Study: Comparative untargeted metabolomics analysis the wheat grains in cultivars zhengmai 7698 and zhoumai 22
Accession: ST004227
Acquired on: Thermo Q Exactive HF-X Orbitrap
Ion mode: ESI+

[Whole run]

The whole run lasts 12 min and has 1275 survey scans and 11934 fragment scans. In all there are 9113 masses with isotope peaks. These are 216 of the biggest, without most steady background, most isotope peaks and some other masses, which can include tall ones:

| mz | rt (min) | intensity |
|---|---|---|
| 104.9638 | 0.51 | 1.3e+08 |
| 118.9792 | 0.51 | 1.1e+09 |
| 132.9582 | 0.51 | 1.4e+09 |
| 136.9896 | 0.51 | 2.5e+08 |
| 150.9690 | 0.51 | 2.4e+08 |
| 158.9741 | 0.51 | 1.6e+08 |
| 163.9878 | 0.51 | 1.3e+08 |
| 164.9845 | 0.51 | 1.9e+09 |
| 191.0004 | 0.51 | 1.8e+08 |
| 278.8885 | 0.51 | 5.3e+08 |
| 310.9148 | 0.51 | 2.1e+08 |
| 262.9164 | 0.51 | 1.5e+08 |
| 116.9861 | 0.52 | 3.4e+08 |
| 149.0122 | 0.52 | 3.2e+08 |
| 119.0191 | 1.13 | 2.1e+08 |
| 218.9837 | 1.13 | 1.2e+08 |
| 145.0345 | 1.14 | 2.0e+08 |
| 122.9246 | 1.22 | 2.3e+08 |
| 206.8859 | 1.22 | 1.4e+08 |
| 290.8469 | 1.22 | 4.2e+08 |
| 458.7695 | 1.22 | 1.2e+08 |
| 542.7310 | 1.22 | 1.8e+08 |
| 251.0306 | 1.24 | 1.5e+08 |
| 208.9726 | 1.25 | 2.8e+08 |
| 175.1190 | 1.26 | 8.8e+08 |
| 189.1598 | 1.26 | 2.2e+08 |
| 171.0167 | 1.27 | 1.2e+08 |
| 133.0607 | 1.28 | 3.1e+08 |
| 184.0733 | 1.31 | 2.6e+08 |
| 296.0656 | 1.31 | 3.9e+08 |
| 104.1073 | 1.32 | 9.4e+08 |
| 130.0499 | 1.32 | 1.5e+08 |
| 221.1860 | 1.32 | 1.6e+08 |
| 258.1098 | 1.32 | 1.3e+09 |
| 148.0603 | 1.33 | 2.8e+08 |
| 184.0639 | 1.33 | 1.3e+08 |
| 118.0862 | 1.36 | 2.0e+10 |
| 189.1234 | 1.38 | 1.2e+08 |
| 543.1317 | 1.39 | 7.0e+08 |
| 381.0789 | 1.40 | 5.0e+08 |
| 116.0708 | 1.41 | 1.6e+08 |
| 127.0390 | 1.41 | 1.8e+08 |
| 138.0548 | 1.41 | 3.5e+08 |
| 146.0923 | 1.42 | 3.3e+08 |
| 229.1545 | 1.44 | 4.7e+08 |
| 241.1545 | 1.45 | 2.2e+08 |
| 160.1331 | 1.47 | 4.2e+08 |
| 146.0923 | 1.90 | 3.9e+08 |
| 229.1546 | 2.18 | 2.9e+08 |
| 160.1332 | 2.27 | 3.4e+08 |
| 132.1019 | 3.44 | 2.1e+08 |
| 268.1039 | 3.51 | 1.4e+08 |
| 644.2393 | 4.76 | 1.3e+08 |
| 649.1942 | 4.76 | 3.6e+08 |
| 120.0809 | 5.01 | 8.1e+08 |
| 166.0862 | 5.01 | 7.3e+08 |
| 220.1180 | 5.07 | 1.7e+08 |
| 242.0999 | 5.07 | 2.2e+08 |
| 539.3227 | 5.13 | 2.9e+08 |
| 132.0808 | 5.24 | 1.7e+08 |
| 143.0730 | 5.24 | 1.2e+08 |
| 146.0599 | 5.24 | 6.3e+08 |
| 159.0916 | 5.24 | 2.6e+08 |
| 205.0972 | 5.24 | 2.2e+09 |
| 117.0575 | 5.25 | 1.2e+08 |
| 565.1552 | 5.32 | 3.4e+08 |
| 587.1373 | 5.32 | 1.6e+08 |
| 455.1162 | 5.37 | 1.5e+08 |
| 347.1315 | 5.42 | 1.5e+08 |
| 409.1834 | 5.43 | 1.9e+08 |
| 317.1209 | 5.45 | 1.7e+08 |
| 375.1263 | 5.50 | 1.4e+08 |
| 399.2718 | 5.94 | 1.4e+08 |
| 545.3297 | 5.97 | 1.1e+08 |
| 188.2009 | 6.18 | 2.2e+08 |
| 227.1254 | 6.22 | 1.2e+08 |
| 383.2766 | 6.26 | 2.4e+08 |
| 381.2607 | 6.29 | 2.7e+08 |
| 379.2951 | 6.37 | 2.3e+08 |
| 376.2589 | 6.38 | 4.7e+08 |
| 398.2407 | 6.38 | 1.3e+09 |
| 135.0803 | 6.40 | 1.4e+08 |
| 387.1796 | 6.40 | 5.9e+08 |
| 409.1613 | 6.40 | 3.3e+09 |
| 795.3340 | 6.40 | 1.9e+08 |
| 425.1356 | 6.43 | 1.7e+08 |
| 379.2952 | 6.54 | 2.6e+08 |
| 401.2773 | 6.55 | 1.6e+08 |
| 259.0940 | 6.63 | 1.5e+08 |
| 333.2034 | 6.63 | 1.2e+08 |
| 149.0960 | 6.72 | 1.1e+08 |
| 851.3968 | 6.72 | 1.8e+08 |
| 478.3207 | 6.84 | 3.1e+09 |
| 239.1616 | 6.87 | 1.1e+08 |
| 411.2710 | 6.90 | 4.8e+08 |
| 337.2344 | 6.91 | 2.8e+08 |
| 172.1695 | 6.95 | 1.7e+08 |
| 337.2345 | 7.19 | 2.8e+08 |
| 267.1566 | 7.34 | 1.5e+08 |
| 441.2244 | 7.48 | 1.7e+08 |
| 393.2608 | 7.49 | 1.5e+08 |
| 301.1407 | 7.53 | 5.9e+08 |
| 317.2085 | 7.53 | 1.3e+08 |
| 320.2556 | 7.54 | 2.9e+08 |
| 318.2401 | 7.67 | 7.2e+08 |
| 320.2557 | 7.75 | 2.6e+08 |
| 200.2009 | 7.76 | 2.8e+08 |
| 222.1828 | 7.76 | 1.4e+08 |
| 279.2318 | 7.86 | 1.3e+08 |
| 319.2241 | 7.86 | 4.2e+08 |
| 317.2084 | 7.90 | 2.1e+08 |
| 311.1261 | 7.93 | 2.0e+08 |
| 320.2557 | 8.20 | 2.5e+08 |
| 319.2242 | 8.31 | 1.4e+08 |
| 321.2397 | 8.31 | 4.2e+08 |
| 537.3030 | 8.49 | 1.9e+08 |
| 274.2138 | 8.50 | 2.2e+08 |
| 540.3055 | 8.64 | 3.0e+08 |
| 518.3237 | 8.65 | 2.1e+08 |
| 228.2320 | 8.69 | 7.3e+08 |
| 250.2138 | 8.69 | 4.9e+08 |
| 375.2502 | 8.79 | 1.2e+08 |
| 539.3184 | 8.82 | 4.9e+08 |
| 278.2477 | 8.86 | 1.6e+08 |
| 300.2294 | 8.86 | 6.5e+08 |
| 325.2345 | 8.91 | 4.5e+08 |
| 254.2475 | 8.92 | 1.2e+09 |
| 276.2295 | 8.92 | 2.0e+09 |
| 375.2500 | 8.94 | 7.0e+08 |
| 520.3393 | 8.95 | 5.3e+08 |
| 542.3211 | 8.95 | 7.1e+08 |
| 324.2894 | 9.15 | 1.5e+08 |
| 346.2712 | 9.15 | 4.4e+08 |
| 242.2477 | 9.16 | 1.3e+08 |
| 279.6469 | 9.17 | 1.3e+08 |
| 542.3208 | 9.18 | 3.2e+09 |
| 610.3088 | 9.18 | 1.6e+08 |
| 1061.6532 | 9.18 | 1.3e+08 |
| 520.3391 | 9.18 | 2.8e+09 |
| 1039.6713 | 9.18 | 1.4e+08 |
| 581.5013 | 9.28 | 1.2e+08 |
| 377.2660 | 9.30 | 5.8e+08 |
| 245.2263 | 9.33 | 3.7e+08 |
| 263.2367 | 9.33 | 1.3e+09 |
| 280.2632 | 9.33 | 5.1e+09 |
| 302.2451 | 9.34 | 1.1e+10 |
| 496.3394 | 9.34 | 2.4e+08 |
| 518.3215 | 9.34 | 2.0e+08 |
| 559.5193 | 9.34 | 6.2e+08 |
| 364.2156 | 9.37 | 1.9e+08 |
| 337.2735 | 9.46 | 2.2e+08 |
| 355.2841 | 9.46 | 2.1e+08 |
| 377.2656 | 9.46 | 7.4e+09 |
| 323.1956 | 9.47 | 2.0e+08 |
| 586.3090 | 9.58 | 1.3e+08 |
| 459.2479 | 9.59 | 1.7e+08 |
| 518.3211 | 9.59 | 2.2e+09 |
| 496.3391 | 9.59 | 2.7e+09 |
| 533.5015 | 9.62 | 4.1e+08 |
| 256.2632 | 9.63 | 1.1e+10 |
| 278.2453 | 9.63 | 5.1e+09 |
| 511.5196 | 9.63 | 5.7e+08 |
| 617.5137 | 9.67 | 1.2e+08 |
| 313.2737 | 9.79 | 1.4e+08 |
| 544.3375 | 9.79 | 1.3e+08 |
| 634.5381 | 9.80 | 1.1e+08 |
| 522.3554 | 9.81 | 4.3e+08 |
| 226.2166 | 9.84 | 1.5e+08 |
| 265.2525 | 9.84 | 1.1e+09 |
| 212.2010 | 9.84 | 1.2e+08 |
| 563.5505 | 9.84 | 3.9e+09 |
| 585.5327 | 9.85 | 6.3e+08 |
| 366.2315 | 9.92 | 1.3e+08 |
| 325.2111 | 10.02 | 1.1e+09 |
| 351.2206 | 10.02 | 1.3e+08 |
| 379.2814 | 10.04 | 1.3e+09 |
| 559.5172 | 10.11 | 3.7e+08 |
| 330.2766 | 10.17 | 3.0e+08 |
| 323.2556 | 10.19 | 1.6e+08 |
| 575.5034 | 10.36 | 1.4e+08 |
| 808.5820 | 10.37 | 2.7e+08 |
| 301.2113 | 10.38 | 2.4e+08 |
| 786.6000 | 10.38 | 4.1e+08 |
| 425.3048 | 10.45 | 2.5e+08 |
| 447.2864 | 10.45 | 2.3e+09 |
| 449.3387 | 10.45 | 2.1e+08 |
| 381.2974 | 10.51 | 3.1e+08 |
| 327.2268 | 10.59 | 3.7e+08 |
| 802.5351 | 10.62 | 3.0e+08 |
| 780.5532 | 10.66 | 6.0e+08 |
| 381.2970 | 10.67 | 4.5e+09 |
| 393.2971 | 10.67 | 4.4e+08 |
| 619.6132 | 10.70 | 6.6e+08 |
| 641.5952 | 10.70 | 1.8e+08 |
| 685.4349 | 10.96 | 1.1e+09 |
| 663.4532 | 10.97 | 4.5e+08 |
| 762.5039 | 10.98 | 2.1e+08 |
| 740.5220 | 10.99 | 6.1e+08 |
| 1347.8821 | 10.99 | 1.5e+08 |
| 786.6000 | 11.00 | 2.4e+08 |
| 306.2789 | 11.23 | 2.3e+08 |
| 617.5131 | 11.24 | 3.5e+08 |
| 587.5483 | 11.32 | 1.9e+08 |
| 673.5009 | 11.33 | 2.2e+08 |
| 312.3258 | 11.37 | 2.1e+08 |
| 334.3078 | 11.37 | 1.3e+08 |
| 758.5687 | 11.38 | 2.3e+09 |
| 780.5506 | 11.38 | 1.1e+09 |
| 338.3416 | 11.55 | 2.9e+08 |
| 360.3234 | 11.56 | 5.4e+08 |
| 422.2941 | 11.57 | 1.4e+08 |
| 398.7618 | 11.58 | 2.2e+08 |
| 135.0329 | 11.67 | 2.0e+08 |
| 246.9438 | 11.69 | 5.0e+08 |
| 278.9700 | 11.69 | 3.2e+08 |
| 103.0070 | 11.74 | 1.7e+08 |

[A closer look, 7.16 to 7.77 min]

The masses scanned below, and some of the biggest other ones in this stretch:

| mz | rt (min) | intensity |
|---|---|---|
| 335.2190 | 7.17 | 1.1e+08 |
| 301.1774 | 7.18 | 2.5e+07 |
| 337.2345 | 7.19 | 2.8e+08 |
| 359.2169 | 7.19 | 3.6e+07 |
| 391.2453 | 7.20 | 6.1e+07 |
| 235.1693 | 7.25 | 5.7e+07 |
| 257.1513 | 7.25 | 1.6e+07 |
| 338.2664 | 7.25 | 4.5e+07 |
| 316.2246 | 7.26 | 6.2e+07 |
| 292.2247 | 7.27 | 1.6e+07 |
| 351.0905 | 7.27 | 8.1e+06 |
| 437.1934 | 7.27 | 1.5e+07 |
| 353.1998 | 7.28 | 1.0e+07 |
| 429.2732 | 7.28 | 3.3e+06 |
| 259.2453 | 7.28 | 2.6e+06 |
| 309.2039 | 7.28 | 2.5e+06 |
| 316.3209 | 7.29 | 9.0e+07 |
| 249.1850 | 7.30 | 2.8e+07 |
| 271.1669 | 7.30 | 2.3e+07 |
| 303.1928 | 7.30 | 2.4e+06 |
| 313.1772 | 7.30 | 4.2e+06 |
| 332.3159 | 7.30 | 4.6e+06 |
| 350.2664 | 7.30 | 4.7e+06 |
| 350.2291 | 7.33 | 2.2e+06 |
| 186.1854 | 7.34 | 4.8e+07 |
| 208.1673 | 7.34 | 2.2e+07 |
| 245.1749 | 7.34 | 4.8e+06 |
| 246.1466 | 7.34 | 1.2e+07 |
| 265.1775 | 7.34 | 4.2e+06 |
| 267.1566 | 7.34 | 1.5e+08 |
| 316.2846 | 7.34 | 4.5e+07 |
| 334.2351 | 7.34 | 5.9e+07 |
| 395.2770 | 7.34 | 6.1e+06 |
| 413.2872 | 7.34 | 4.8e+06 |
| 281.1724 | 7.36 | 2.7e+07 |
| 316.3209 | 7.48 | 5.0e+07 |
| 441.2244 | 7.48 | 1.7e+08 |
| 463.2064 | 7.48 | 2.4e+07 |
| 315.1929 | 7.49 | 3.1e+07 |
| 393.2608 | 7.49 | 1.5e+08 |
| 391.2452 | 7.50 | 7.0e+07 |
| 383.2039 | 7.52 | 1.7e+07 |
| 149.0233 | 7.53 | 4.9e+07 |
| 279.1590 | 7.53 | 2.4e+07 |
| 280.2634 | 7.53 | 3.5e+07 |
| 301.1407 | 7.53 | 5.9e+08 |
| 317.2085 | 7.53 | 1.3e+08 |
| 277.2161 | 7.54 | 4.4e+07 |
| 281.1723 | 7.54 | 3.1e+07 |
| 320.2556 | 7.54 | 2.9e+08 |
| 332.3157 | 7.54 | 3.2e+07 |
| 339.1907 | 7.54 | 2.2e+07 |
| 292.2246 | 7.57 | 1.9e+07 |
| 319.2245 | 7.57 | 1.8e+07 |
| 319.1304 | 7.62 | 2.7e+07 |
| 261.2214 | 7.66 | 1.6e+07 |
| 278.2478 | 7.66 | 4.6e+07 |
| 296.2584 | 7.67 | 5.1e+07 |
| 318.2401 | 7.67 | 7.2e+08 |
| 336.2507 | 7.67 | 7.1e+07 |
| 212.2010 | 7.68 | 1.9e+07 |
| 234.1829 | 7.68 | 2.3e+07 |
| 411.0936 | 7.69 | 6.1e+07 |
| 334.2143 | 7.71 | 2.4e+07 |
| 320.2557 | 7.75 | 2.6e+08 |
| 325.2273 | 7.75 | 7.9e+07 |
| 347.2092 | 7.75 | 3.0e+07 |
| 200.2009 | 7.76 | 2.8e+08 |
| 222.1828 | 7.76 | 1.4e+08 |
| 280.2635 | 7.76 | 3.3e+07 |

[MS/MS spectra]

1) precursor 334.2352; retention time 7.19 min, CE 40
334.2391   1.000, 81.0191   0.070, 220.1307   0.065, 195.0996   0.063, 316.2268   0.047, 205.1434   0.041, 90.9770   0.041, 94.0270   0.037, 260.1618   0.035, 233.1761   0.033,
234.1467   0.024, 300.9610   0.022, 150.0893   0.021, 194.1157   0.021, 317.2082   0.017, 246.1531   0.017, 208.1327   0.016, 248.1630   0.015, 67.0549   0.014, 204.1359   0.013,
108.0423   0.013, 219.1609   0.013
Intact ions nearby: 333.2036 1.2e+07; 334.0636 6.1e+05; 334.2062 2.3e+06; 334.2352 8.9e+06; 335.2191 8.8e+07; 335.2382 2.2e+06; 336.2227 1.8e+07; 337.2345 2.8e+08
Precursor loses H2O to 316.2268. Fragments with one fitting formula: 67.0549 C5H7+. Candidate ion formulas, none certain: C18H33NNaO3+ 0.19.

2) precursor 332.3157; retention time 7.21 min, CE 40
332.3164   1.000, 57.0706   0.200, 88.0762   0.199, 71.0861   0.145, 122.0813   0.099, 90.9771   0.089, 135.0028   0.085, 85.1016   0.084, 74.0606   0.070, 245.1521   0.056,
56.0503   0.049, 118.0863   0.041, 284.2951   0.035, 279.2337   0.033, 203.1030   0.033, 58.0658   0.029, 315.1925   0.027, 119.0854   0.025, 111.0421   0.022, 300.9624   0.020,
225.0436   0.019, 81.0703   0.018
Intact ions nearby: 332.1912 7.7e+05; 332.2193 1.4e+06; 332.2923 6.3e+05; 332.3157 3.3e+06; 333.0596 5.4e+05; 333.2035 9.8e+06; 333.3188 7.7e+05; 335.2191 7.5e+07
Fragments: 122.0813 C4H12NO3+, 88.0762 C4H10NO+, 85.1016 C6H13+, 74.0606 C3H8NO+, 71.0861 C5H11+, 57.0706 C4H9+. Best ion formula, uncertain: C19H42NO3+. The spectrum may be mixed.

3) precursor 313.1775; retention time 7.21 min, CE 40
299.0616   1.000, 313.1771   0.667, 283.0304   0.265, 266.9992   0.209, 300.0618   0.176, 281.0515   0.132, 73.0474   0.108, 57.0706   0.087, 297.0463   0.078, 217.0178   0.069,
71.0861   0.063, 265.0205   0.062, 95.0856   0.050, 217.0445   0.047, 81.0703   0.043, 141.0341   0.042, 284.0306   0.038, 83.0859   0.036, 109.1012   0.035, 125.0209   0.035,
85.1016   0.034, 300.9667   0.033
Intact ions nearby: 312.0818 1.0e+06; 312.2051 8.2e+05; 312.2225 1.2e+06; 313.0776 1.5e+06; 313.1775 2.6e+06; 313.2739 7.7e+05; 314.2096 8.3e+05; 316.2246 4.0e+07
Fragments with one fitting formula: 95.0856 C7H11+, 71.0861 C5H11+, 57.0706 C4H9+. The spectrum may be mixed.

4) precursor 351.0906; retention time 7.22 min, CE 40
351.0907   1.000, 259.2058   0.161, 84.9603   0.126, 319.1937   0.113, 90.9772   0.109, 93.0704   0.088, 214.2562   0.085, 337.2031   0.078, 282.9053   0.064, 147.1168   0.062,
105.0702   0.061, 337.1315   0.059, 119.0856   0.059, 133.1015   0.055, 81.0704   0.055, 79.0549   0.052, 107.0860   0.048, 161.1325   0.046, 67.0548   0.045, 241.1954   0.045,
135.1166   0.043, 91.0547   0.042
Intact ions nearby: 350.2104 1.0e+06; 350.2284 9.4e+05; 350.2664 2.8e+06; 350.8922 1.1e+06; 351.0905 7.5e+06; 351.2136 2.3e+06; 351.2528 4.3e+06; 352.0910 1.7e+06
Fragments with one fitting formula: 147.1168 C11H15+, 133.1015 C10H13+, 119.0856 C9H11+, 105.0702 C8H9+, 93.0704 C7H9+. The spectrum may be mixed.

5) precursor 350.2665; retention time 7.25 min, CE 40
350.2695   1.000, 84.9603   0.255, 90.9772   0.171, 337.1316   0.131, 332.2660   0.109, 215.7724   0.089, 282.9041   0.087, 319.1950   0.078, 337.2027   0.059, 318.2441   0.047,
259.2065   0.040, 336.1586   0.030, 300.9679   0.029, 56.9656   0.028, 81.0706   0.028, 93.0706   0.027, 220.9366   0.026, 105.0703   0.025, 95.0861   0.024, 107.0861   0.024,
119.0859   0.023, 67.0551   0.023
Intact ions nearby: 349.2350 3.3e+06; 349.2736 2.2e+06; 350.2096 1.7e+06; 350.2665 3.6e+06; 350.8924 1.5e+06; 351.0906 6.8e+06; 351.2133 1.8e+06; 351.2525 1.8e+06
Best ion formula, uncertain: C19H37NNaO3+. Another ion of the same compound would help confirm this. The spectrum may be mixed.

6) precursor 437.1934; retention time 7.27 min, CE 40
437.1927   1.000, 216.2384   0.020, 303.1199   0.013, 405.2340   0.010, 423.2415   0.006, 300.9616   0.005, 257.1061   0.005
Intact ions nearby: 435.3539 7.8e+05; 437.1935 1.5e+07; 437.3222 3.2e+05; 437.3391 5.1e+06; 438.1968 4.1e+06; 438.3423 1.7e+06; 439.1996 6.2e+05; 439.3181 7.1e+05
Best ion formula, uncertain: C24H30NaO6+. This scan alone may not settle the call.

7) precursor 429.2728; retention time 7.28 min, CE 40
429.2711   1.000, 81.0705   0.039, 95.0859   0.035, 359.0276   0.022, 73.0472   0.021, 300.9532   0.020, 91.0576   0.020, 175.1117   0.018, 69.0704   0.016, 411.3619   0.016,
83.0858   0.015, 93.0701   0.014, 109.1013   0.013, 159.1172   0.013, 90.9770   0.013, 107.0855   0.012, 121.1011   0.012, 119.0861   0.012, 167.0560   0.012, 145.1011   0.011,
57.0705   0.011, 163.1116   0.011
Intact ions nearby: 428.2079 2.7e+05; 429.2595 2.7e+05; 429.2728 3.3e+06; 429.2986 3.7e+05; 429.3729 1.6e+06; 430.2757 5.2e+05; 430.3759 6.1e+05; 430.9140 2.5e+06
Fragments with one fitting formula: 95.0859 C7H11+, 93.0701 C7H9+, 83.0858 C6H11+, 81.0705 C6H9+, 69.0704 C5H9+.

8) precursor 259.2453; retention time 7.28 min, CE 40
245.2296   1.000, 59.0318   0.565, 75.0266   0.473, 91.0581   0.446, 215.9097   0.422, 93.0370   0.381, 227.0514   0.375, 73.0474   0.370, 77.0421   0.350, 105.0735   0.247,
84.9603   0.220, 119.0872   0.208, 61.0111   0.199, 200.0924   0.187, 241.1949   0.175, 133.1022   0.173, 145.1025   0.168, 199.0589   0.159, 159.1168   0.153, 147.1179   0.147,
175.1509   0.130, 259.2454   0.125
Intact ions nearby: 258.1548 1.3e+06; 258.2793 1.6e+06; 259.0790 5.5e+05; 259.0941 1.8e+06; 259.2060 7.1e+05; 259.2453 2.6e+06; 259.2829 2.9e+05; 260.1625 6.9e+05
Unknown. The spectrum may be mixed.

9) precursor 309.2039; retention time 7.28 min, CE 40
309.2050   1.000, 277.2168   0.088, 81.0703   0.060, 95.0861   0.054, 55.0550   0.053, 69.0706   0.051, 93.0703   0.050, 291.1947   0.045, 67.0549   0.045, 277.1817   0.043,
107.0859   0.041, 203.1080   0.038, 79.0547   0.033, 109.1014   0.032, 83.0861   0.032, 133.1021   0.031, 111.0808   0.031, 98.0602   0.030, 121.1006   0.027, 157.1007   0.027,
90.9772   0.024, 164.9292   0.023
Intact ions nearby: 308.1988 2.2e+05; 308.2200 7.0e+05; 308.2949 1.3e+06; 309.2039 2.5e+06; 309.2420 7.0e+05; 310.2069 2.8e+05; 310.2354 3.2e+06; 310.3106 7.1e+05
Precursor loses H2O to 291.1947. Best ion formula, uncertain: C16H30NaO4+. This spectrum alone may not be enough to confirm it.

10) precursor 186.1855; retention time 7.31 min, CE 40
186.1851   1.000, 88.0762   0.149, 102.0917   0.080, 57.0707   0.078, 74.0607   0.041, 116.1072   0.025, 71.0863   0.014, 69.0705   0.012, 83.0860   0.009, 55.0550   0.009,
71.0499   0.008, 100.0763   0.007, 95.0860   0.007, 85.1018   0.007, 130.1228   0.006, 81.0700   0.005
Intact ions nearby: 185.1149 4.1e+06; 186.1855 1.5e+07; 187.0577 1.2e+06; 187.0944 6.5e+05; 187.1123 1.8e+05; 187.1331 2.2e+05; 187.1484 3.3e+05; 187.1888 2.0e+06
[M+H]+ of C11H23NO; probably undecanamide, CCCCCCCCCCC(N)=O or a near isomer. Likely class: Fatty Acyls.

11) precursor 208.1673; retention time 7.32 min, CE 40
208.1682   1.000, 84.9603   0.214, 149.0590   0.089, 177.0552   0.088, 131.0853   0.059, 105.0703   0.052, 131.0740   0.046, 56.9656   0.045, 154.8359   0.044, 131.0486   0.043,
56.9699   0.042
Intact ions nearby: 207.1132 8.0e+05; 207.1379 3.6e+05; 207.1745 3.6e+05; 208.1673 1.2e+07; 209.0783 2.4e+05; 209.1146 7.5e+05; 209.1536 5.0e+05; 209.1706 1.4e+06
Appears at about the same time as scan 10, and together they fit one molecule, C11H23NO, as [M+H]+ there and [M+Na]+ here. That would make the ion C11H23NNaO+.

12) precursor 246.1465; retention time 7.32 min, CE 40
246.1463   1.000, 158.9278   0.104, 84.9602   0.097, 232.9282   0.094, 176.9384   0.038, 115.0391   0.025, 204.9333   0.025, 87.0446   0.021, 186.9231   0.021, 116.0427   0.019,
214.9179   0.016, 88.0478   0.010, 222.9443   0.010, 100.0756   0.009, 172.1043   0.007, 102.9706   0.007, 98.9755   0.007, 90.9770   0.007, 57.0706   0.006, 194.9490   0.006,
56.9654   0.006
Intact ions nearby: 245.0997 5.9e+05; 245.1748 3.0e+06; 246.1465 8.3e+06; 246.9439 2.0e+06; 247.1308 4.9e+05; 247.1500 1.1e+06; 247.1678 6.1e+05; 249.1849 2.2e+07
Fragments with one fitting formula: 115.0391 C5H7O3+, 87.0446 C4H7O2+, 57.0706 C4H9+.

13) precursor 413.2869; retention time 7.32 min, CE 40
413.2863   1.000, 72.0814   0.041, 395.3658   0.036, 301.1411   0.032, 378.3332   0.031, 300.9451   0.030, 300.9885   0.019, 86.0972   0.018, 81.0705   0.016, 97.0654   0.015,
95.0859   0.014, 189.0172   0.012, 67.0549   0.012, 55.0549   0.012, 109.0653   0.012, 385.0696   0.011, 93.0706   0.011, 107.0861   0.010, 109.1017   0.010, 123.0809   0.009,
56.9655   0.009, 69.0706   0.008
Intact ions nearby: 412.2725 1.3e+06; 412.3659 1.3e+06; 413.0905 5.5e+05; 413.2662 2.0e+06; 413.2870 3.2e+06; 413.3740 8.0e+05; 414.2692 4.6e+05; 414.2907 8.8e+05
Best ion formula, uncertain: C19H37N6O4+. This spectrum alone may not be enough to confirm it. The spectrum may be mixed.
Structure candidates for C19H36N6O4 [M+H]+, most likely first: 13% Leupeptin analogue LVR (or VLR), CC(=O)NC(CC(C)C)C(=O)NC(C(=O)NC(C=O)CCCN=C(N)N)C(C)C; 87% something else

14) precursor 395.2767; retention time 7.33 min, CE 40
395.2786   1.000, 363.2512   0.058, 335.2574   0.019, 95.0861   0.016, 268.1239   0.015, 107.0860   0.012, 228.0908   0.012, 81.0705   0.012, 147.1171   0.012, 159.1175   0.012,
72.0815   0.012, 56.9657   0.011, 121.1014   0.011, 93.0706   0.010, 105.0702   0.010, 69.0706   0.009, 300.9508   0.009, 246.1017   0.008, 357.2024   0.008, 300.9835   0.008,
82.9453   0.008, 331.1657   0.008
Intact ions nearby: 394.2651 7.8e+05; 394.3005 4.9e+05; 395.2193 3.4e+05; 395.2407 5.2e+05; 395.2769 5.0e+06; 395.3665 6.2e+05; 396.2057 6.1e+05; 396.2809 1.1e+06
Precursor loses CH4O to 363.2512, C2H4O2 to 335.2574. Fragments with one fitting formula: 159.1175 C12H15+, 147.1171 C11H15+, 107.0860 C8H11+, 95.0861 C7H11+, 81.0705 C6H9+.

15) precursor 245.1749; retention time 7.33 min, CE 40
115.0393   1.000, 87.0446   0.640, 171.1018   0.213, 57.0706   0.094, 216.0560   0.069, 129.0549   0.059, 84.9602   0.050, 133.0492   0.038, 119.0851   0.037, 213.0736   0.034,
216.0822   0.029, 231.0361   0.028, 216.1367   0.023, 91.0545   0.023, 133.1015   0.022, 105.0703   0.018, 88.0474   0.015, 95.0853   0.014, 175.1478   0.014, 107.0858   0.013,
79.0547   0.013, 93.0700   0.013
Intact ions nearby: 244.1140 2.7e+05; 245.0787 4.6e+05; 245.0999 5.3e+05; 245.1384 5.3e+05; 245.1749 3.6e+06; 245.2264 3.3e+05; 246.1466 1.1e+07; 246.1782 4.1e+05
C13H25O4+; most likely C13H24O4 as [M+H]+. No structure assigned.

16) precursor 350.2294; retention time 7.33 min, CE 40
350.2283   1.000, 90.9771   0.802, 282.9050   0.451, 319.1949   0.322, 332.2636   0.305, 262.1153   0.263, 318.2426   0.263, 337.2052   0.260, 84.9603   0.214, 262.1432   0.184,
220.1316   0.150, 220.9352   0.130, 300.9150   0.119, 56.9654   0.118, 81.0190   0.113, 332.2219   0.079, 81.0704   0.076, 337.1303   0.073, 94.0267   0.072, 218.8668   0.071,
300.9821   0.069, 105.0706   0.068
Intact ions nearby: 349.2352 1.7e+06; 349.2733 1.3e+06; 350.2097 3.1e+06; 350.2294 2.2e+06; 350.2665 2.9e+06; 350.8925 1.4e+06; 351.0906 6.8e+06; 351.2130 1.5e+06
Best ion formula, uncertain: C18H33NNaO4+. Another ion of the same compound would help confirm this. The spectrum may be mixed.

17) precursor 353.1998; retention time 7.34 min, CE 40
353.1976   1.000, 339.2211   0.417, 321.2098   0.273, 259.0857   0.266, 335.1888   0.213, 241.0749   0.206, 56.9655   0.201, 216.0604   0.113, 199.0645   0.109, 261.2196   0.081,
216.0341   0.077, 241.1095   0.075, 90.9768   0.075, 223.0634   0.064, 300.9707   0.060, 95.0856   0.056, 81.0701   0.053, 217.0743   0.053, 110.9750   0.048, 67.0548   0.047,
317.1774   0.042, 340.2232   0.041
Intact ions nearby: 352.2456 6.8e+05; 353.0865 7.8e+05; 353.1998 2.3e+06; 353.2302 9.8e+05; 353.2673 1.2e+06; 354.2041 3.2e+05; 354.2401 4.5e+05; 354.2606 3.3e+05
Fragments with one fitting formula: 95.0856 C7H11+, 81.0701 C6H9+, 67.0548 C5H7+. The spectrum may be mixed.

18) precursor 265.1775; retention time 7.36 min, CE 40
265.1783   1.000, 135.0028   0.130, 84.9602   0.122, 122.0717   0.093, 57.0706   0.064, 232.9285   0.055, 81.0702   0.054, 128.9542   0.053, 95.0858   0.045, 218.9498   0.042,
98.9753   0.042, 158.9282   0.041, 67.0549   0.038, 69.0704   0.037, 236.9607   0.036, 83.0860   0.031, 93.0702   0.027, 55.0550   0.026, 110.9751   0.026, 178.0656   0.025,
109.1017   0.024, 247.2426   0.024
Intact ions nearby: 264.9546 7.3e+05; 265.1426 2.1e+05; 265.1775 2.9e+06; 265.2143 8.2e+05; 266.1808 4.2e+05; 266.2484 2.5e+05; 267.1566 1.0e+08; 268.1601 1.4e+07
Best ion formula, uncertain: C14H26NaO3+.

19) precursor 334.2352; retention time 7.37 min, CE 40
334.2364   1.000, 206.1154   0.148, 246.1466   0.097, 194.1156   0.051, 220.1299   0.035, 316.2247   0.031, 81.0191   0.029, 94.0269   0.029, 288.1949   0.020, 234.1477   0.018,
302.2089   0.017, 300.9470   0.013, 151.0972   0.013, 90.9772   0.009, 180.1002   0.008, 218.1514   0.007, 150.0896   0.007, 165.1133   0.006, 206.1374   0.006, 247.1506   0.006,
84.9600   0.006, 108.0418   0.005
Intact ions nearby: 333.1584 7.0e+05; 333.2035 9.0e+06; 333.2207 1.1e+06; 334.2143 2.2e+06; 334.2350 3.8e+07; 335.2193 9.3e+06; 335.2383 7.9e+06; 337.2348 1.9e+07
Precursor loses H2O to 316.2247, CH4O to 302.2089, C2H6O to 288.1949. Best ion formula, uncertain: C18H33NNaO3+.

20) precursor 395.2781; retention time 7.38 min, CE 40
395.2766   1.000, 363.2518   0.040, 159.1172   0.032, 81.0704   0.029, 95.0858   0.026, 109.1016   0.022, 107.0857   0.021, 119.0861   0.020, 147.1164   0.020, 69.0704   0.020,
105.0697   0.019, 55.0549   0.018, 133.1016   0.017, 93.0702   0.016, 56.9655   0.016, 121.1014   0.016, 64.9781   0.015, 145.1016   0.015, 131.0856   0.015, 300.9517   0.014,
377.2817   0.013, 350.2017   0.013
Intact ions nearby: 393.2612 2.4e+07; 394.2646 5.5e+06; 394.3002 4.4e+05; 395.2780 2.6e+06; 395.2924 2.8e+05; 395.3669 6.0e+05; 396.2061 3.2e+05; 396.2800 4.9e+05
Precursor loses CH4O to 363.2518. Fragments with one fitting formula: 159.1172 C12H15+, 109.1016 C8H13+, 107.0857 C8H11+, 95.0858 C7H11+, 81.0704 C6H9+.

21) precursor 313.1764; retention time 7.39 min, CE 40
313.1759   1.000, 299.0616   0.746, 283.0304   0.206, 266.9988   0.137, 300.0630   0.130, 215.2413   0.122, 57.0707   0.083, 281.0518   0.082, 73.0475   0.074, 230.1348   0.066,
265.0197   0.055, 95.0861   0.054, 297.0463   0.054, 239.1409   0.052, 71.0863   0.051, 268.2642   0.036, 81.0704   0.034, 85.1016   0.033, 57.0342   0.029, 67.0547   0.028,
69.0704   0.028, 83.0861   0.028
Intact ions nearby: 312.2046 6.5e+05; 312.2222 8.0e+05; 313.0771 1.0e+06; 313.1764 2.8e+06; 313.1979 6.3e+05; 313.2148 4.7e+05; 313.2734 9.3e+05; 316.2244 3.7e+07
Fragments with one fitting formula: 95.0861 C7H11+, 71.0863 C5H11+, 57.0707 C4H9+. The spectrum may be mixed.

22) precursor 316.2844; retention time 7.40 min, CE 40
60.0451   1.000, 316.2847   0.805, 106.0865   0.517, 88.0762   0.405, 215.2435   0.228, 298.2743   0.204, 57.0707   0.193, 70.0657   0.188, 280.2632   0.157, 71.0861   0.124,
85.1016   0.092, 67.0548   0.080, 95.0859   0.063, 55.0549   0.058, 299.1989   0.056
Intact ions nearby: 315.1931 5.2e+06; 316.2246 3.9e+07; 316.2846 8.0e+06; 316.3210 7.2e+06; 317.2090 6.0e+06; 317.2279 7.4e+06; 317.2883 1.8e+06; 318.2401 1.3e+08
Fragment formulas: 106.0865 C4H12NO2+, 60.0451 C2H6NO+. C18H38NO3+; most likely C18H37NO3 as [M+H]+. No structure assigned. The spectrum may be mixed.
Structure candidates for C18H37NO3 [M+H]+, most likely first: 10% 2-(hydroxymethyl)-5-tridecylpyrrolidine-3,4-diol, CCCCCCCCCCCCCC1NC(CO)C(O)C1O; 90% something else

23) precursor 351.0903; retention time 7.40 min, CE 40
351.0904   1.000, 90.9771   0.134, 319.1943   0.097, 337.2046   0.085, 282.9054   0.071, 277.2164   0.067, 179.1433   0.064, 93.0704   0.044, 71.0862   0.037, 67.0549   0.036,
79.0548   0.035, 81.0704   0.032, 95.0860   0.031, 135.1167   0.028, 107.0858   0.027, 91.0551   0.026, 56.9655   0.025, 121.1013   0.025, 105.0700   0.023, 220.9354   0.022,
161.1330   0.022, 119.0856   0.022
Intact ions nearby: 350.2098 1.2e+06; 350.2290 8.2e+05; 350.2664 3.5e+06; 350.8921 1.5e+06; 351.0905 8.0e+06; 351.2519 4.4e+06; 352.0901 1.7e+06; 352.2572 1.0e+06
Fragments with one fitting formula: 93.0704 C7H9+, 81.0704 C6H9+, 79.0548 C6H7+, 71.0862 C5H11+, 67.0549 C5H7+.

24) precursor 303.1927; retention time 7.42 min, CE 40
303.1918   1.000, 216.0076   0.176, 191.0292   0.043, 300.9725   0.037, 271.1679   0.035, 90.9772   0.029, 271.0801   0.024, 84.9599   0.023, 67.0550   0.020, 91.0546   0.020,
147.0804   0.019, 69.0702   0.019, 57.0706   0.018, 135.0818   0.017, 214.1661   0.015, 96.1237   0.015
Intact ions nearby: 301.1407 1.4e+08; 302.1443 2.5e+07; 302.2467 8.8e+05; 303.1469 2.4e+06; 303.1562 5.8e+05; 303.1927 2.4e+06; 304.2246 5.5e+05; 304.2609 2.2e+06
Fragments with one fitting formula: 91.0546 C7H7+, 69.0702 C5H9+, 67.0550 C5H7+, 57.0706 C4H9+. The spectrum may be mixed.

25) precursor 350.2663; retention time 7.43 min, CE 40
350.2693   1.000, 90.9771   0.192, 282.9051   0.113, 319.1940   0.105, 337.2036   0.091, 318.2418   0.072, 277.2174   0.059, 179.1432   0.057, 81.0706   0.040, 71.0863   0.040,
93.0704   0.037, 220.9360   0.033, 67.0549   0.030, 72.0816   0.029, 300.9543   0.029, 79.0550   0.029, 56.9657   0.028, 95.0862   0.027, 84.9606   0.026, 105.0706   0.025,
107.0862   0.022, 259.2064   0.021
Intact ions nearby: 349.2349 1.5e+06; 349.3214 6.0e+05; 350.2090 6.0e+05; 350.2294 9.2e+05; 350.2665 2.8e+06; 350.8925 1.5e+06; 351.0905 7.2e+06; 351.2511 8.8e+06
Precursor loses CH4O to 318.2418. The ion is C19H37NNaO3+. Another ion of the same compound would help confirm this. The spectrum may be mixed.

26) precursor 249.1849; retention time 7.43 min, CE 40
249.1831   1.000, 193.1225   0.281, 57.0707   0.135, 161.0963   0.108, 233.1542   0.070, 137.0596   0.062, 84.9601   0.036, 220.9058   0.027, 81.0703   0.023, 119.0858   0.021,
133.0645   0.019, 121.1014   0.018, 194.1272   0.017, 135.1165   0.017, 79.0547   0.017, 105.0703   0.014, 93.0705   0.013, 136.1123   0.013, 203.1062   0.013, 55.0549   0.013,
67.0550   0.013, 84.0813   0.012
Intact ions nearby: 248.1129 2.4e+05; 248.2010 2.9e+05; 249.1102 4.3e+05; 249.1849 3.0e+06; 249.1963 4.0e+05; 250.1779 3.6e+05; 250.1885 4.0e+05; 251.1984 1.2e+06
Precursor loses C4H8 to 193.1225. Candidate ion formulas, none certain: C16H25O2+ 0.88. If C16H25O2+: peaks explained: 233.1542 C15H21O2+, 193.1225 C12H17O2+, 161.0963 C11H13O+, 57.0707 C4H9+.

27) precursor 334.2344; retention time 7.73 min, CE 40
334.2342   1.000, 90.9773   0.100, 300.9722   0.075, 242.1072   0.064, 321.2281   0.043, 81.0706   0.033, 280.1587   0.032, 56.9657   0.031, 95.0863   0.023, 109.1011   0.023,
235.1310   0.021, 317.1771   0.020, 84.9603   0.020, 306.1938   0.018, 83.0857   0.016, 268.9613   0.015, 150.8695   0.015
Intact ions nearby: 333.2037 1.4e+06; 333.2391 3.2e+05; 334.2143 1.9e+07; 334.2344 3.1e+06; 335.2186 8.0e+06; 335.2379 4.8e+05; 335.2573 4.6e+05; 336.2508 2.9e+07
Fragments with one fitting formula: 109.1011 C8H13+, 95.0863 C7H11+, 83.0857 C6H11+, 81.0706 C6H9+. The spectrum may be mixed.

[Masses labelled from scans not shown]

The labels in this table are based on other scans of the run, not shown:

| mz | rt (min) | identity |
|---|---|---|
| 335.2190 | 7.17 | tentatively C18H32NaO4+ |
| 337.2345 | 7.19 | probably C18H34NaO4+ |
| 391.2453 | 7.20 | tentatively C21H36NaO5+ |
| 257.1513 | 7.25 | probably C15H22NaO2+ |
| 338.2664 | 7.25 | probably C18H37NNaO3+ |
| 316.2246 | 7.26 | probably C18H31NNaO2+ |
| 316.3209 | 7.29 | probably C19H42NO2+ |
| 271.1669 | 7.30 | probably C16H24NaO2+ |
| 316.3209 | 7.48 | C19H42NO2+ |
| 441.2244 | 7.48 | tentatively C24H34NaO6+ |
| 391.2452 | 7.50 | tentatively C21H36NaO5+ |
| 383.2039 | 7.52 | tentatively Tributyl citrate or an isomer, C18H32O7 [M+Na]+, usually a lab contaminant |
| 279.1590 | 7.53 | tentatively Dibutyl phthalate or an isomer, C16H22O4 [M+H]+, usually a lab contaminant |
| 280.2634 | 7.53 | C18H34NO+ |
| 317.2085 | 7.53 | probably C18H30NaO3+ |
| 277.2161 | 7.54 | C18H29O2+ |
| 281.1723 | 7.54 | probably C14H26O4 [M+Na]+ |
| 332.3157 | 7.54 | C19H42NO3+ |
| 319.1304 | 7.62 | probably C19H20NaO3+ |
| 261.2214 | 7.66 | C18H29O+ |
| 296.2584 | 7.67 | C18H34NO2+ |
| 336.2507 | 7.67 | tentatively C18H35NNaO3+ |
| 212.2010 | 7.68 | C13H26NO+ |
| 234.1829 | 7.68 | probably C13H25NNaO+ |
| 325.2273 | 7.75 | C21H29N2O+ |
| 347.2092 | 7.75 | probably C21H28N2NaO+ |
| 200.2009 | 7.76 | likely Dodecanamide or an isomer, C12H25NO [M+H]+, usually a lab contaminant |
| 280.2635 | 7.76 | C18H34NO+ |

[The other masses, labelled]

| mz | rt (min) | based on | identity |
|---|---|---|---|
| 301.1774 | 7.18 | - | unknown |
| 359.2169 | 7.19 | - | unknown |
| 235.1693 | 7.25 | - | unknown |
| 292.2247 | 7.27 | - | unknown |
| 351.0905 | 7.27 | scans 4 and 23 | unknown |
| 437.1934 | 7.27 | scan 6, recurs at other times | tentatively C24H30NaO6+ (perhaps background, or a peak's tail) |
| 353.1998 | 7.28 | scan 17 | unknown |
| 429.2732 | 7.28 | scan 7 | unknown |
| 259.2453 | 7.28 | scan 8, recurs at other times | unknown (perhaps background, or a peak's tail) |
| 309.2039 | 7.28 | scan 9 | tentatively C16H30NaO4+ |
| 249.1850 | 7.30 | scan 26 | unknown |
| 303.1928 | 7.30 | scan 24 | unknown |
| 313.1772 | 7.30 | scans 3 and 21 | unknown |
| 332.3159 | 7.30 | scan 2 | tentatively C19H42NO3+ (the spectrum may be mixed) |
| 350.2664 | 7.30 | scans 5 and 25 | tentatively C19H37NNaO3+ (the spectrum may be mixed) |
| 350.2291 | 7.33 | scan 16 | tentatively C18H33NNaO4+ (the spectrum may be mixed) |
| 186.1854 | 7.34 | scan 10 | likely undecanamide or an isomer, C11H23NO [M+H]+ |
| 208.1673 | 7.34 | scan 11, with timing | probably [M+Na]+ of the molecule that gives 186.1854 (likely undecanamide or an isomer) |
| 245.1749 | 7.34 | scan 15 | probably C13H24O4 [M+H]+ |
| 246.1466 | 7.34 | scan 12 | unknown |
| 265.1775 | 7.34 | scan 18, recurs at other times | tentatively C14H26NaO3+ (perhaps background, or a peak's tail) |
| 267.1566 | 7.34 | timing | probably [M+Na]+ of the molecule that gives 245.1749 (C13H24O4) |
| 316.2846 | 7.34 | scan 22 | probably C18H37NO3 [M+H]+ (the spectrum may be mixed) |
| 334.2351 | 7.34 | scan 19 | tentatively C18H33NNaO3+ |
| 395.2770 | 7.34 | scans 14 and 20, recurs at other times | unknown (perhaps background, or a peak's tail) |
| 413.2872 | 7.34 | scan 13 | tentatively C19H37N6O4+ (the spectrum may be mixed) |
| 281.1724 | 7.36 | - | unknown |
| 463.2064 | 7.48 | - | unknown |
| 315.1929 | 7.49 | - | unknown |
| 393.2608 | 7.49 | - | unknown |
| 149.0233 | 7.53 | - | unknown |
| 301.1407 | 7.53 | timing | probably [M+Na]+ of the molecule that gives 279.1590 (tentatively Dibutyl phthalate or an isomer), usually a lab contaminant |
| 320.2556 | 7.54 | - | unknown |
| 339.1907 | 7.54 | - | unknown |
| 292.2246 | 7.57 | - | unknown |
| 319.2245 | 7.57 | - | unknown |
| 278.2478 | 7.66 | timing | probably [M+H-H2O]+ of the molecule that gives 296.2584 (C18H33NO2) |
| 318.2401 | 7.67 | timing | probably [M+Na]+ of the molecule that gives 296.2584 (C18H33NO2) |
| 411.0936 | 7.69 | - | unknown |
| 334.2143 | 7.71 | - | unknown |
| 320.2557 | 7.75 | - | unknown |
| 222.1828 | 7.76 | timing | probably [M+Na]+ of the molecule that gives 200.2009 (likely Dodecanamide or an isomer), usually a lab contaminant |

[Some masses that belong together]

- At 7.34 min, 2 masses probably come from one molecule, likely undecanamide or an isomer (C11H23NO): 186.1854 [M+H]+ and 208.1673 [M+Na]+.
- At 7.34 min, 2 masses probably come from one molecule, C13H24O4: 245.1749 [M+H]+ and 267.1566 [M+Na]+.
- At 7.53 min, 2 masses probably come from one molecule, tentatively Dibutyl phthalate or an isomer (C16H22O4), usually a lab contaminant: 279.1590 [M+H]+ and 301.1407 [M+Na]+.
- At 7.67 min, 3 masses probably come from one molecule, C18H33NO2: 296.2584 [M+H]+, 318.2401 [M+Na]+ and 278.2478 [M+H-H2O]+.
- At 7.76 min, 2 masses probably come from one molecule, likely Dodecanamide or an isomer (C12H25NO), usually a lab contaminant: 200.2009 [M+H]+ and 222.1828 [M+Na]+.